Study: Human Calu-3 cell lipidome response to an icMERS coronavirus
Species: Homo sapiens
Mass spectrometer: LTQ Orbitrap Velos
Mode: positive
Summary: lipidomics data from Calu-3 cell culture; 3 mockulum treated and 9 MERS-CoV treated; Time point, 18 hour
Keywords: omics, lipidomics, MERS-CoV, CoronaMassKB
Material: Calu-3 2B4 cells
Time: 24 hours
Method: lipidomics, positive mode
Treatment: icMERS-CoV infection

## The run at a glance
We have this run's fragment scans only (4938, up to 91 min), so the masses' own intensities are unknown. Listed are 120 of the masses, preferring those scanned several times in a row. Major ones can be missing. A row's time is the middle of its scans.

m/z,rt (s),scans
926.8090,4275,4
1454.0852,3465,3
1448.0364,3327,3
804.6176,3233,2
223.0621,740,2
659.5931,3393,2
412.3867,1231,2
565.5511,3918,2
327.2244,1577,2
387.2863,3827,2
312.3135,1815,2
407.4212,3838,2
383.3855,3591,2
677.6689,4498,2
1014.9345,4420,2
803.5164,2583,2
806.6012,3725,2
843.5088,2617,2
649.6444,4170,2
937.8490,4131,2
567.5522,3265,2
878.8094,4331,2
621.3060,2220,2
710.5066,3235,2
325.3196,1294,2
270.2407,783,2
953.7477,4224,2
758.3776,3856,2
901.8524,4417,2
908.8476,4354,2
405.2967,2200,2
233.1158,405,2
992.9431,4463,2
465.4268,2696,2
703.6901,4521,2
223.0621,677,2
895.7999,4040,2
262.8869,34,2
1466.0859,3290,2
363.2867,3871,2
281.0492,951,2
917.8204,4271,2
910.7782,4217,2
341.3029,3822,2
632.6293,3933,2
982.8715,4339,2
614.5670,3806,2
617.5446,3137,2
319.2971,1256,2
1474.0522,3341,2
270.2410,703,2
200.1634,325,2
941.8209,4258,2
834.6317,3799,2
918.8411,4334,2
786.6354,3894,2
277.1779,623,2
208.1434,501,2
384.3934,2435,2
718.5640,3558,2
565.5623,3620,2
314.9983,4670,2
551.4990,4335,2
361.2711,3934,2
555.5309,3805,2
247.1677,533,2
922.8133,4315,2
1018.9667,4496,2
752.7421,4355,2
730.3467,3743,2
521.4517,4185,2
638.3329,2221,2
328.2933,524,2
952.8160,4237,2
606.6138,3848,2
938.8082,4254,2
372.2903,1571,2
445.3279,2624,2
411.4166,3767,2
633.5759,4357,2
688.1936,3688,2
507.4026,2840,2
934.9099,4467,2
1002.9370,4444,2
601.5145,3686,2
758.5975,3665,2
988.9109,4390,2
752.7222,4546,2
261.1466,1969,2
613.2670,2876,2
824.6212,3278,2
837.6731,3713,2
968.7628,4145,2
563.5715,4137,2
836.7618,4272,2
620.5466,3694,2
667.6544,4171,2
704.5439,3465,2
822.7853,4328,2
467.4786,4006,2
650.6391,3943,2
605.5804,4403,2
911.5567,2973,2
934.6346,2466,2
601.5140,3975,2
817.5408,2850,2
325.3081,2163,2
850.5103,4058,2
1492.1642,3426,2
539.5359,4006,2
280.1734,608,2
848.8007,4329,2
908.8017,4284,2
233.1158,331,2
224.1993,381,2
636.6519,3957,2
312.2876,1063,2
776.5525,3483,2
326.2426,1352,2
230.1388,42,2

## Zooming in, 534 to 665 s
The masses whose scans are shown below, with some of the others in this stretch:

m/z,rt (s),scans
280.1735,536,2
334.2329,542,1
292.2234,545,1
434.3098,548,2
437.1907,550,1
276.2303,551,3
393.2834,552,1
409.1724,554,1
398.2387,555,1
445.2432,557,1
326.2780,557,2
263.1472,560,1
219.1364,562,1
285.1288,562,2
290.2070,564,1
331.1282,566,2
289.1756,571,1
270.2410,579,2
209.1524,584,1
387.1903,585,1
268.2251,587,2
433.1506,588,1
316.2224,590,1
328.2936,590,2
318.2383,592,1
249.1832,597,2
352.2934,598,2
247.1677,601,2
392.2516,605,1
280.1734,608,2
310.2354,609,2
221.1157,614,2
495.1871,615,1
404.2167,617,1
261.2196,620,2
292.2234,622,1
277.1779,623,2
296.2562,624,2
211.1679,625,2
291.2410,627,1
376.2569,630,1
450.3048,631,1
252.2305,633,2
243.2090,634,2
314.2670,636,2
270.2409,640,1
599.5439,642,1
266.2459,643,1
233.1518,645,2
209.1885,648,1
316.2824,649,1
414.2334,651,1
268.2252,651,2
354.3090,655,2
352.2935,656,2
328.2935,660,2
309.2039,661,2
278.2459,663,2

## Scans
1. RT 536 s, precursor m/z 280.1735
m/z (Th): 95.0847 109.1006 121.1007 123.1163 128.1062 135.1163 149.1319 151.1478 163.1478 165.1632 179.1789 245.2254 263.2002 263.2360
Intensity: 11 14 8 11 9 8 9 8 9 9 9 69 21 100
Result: Low-mass fragments fit 165.1632 C12H21+, 163.1478 C12H19+, 151.1478 C11H19+, 149.1319 C11H17+, 135.1163 C10H15+, 123.1163 C9H15+, 121.1007 C9H13+, 109.1006 C8H13+, 95.0847 C7H11+.

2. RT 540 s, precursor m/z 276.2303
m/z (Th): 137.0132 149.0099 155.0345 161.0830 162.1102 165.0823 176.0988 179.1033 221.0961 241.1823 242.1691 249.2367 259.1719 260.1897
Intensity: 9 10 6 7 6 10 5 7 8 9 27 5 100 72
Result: Ion formula C18H30NO+; adduct and structure open. A better scan would help confirm this. Much of the strong signal is not assigned to this ion.

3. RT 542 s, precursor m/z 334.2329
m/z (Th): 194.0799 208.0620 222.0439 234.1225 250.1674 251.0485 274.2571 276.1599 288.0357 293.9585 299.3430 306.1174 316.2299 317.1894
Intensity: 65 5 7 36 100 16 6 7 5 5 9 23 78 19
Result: Ion formula C18H33NNaO3+; adduct and structure open. Another ion of the same compound would help confirm this.

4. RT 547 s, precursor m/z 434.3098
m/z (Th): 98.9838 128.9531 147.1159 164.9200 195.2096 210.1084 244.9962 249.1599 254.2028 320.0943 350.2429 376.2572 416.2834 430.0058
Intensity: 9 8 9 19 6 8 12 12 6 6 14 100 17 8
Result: Ion formula C23H40N5O3+; adduct and structure open. Another ion of the same compound would help confirm this.
Peaks: 376.2572: C21H34N3O3+; 350.2429: C19H32N3O3+; 249.1599: C14H21N2O2+; 195.2096: C14H27+; 147.1159: C11H15+

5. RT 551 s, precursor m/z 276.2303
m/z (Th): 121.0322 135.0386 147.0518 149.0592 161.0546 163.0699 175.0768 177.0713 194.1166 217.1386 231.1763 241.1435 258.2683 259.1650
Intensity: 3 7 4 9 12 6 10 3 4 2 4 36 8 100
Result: Ion formula C18H30NO+; adduct and structure open. A better scan would help confirm this. Much of the strong signal is not assigned to this ion.

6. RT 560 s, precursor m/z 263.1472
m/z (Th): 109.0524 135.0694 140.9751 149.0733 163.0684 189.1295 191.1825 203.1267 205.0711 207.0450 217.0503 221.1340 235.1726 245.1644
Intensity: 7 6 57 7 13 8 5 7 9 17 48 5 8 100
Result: Ion formula C12H23O6+; adduct and structure open. Another ion of the same compound would help confirm this. Much of the strong signal is not assigned to this ion.

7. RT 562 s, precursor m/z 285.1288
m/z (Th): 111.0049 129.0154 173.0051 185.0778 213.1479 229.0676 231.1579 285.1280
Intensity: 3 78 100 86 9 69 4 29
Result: Likely formula C12H22O6 ([M+Na]+, ion C12H22NaO6+).
Peaks: 285.1280: C12H22NaO6+ precursor; 229.0676: C8H14NaO6+; 185.0778: C7H14NaO4+; 173.0051: C4H6NaO6+; 129.0154: C3H6NaO4+

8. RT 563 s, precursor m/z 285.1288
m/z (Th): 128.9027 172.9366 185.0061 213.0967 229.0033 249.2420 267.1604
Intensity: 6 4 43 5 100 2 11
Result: Ion formula C12H22NaO6+; adduct and structure open. A better scan would help confirm this. Much of the strong signal is not assigned to this ion.

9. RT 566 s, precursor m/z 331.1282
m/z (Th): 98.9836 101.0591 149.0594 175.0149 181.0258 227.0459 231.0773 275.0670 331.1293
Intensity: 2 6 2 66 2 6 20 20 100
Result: Ion formula probably C15H24O6P+.
Peaks: 331.1293: C15H24O6P+ precursor; 275.0670: C11H16O6P+; 231.0773: C10H16O4P+; 227.0459: C10H12O4P+; 175.0149: C6H8O4P+; 101.0591: C5H9O2+
Candidates for C15H23O6P [M+H]+, with the chance of each: 0.15 CCCCOP(=O)(OCC1(CO)COC1)Oc1ccccc1 (in silico); 0.85 not listed

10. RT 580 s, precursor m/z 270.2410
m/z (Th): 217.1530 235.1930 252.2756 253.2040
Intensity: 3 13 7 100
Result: Ion formula C16H32NO2+; adduct and structure open. A better scan would help confirm this.

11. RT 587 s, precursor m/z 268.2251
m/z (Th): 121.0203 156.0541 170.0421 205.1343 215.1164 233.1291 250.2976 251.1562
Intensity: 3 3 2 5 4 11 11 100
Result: Ion formula C16H30NO2+; adduct and structure open. A better scan would help confirm this. Much of the strong signal is not assigned to this ion.

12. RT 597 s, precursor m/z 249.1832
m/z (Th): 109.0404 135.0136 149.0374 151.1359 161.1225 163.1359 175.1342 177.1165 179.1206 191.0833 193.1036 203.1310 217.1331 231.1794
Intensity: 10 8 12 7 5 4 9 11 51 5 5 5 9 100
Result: Ion formula C16H25O2+; adduct and structure open. A better scan would help confirm this. Much of the strong signal is not assigned to this ion.

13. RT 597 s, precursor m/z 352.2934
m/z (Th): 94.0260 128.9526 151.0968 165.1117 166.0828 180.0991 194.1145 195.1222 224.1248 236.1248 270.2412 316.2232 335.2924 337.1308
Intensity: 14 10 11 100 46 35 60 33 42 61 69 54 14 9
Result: Ion formula C20H38N3O2+; adduct and structure open. A better scan would help confirm this. Much of the strong signal is not assigned to this ion.

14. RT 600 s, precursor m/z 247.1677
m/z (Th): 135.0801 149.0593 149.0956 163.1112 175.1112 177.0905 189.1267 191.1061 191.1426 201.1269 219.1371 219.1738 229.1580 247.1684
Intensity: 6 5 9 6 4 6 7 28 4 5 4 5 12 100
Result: Ion formula C16H23O2+; adduct and structure open.
Peaks: 247.1684: C16H23O2+ precursor; 229.1580: C16H21O+; 219.1738: C15H23O+; 219.1371: C14H19O2+; 201.1269: C14H17O+; 191.1426: C13H19O+; 191.1061: C12H15O2+; 189.1267: C13H17O+; 177.0905: C11H13O2+; 175.1112: C12H15O+; 163.1112: C11H15O+; 149.0956: C10H13O+; 149.0593: C9H9O2+; 135.0801: C9H11O+

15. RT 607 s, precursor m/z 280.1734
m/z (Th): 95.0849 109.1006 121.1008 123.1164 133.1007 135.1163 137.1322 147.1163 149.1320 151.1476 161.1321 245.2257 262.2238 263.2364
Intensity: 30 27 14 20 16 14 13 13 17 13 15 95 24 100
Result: Low-mass fragments fit 161.1321 C12H17+, 151.1476 C11H19+, 149.1320 C11H17+, 147.1163 C11H15+, 137.1322 C10H17+, 135.1163 C10H15+, 133.1007 C10H13+, 123.1164 C9H15+, 121.1008 C9H13+, 109.1006 C8H13+, 95.0849 C7H11+.

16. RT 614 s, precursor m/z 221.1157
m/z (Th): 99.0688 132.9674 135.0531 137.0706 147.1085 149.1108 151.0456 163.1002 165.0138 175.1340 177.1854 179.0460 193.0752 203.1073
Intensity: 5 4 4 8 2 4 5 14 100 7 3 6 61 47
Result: Ion formula C13H17O3+; adduct and structure open. A better scan would help confirm this. Much of the strong signal is not assigned to this ion.

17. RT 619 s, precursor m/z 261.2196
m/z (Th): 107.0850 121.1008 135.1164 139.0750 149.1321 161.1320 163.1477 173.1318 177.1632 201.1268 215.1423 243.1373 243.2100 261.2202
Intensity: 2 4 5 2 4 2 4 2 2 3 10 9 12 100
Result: Ion formula C18H29O+; adduct and structure open.
Peaks: 261.2202: C18H29O+ precursor; 243.2100: C18H27+; 177.1632: C13H21+; 173.1318: C13H17+; 163.1477: C12H19+; 161.1320: C12H17+; 149.1321: C11H17+; 135.1164: C10H15+; 121.1008: C9H13+; 107.0850: C8H11+

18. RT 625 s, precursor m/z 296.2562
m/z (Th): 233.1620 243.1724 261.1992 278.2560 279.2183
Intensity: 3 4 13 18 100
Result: Ion formula C18H34NO2+; adduct and structure open. A better scan would help confirm this.

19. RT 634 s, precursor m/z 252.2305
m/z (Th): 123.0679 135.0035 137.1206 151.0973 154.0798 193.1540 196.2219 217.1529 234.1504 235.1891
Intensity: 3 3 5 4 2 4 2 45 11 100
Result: Ion formula C16H30NO+; adduct and structure open. A better scan would help confirm this. Much of the strong signal is not assigned to this ion.

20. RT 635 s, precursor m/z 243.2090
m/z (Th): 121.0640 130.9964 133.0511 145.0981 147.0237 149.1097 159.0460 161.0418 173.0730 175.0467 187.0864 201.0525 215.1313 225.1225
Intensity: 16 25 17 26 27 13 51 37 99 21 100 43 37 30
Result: Ion formula C18H27+; adduct and structure open. A better scan would help confirm this. Much of the strong signal is not assigned to this ion.

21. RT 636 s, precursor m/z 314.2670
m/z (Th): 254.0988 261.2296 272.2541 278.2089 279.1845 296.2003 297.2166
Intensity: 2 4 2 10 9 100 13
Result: Ion formula probably C18H36NO3+. Another ion of the same compound would help confirm this. Much of the strong signal is not assigned to this ion.

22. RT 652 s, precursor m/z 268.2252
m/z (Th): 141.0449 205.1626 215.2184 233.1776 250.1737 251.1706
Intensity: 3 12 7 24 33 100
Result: Ion formula C16H30NO2+; adduct and structure open. A better scan would help confirm this. Much of the strong signal is not assigned to this ion.

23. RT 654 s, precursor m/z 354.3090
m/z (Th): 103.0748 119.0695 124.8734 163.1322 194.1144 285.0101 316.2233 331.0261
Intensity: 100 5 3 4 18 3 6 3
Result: Likely siloxane background ion. A better scan would help confirm this.

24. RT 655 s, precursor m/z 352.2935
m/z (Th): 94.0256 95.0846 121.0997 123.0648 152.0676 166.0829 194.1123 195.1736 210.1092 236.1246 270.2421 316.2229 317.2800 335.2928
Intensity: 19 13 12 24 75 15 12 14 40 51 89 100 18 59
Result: Ion formula probably C20H38N3O2+. A better scan would help confirm this.

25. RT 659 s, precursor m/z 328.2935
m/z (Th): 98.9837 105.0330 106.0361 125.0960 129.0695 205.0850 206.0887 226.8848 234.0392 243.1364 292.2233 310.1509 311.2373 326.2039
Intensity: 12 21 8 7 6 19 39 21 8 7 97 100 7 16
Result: Low-mass fragments fit 125.0960 C8H13O+.

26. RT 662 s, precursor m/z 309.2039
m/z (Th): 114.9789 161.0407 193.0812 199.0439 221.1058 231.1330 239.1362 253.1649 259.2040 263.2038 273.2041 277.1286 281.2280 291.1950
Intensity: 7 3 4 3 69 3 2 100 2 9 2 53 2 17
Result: Ion formula C18H29O4+; adduct and structure open. A better scan would help confirm this. Much of the strong signal is not assigned to this ion.

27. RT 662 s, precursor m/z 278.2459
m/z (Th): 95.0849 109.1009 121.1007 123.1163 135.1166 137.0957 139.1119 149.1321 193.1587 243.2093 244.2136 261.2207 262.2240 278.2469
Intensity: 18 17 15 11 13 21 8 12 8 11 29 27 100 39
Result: Ion formula probably C18H32NO+.
Peaks: 278.2469: C18H32NO+ precursor; 261.2207: C18H29O+; 243.2093: C18H27+; 193.1587: C13H21O+; 149.1321: C11H17+; 139.1119: C9H15O+; 137.0957: C9H13O+; 135.1166: C10H15+; 123.1163: C9H15+; 121.1007: C9H13+; 109.1009: C8H13+; 95.0849: C7H11+

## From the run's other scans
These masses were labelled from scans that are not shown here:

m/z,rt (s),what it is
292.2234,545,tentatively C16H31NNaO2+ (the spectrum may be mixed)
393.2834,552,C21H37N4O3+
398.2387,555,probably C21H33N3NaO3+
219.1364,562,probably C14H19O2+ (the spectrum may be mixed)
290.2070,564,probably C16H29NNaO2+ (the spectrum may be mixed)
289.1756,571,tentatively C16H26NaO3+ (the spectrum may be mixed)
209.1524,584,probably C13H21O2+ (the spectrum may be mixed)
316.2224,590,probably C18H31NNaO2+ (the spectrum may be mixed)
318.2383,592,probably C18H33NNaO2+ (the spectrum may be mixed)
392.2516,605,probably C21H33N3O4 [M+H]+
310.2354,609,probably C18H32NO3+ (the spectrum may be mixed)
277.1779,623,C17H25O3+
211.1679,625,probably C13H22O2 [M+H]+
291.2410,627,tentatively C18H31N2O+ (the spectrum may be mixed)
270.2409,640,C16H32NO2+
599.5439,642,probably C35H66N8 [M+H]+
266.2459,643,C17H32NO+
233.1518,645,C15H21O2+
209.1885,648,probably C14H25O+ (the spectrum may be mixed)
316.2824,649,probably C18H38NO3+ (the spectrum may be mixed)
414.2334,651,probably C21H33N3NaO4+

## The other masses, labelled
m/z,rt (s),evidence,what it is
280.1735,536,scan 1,unlabelled
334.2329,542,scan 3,probably C18H33NNaO3+
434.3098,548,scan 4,probably C23H40N5O3+
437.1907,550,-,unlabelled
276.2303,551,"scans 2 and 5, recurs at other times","probably C18H30NO+ (the spectrum may be mixed) (perhaps background, or a peak's tail)"
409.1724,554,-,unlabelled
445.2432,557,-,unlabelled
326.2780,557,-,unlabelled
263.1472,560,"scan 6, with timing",probably [M+H]+ of the molecule that gives 285.1288 (C12H22O6)
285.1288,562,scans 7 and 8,probably C12H22O6 [M+Na]+
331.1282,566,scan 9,tentatively C15H24O6P+
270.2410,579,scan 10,probably C16H32NO2+
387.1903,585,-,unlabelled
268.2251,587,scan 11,probably C16H30NO2+ (the spectrum may be mixed)
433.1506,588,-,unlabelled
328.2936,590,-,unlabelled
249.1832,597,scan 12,probably C16H25O2+ (the spectrum may be mixed)
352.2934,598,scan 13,probably C20H38N3O2+ (the spectrum may be mixed)
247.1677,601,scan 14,C16H23O2+
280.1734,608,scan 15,unlabelled
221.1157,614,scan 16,probably C13H17O3+ (the spectrum may be mixed)
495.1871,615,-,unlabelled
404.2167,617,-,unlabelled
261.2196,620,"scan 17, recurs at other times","C18H29O+ (perhaps background, or a peak's tail)"
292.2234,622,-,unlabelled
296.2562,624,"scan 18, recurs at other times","probably C18H34NO2+ (perhaps background, or a peak's tail)"
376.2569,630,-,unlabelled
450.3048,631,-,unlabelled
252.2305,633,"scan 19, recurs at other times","probably C16H30NO+ (the spectrum may be mixed) (perhaps background, or a peak's tail)"
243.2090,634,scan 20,probably C18H27+ (the spectrum may be mixed)
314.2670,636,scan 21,tentatively C18H36NO3+ (the spectrum may be mixed)
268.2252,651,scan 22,probably C16H30NO2+ (the spectrum may be mixed)
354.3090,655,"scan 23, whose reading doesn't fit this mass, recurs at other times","unlabelled (perhaps background, or a peak's tail)"
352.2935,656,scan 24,tentatively C20H38N3O2+
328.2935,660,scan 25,unlabelled
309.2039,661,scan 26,probably C18H29O4+ (the spectrum may be mixed)
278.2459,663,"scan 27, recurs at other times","tentatively C18H32NO+ (perhaps background, or a peak's tail)"

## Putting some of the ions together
- At 562 s, 2 masses probably come from one molecule, C12H22O6: 285.1288 [M+Na]+ and 263.1472 [M+H]+.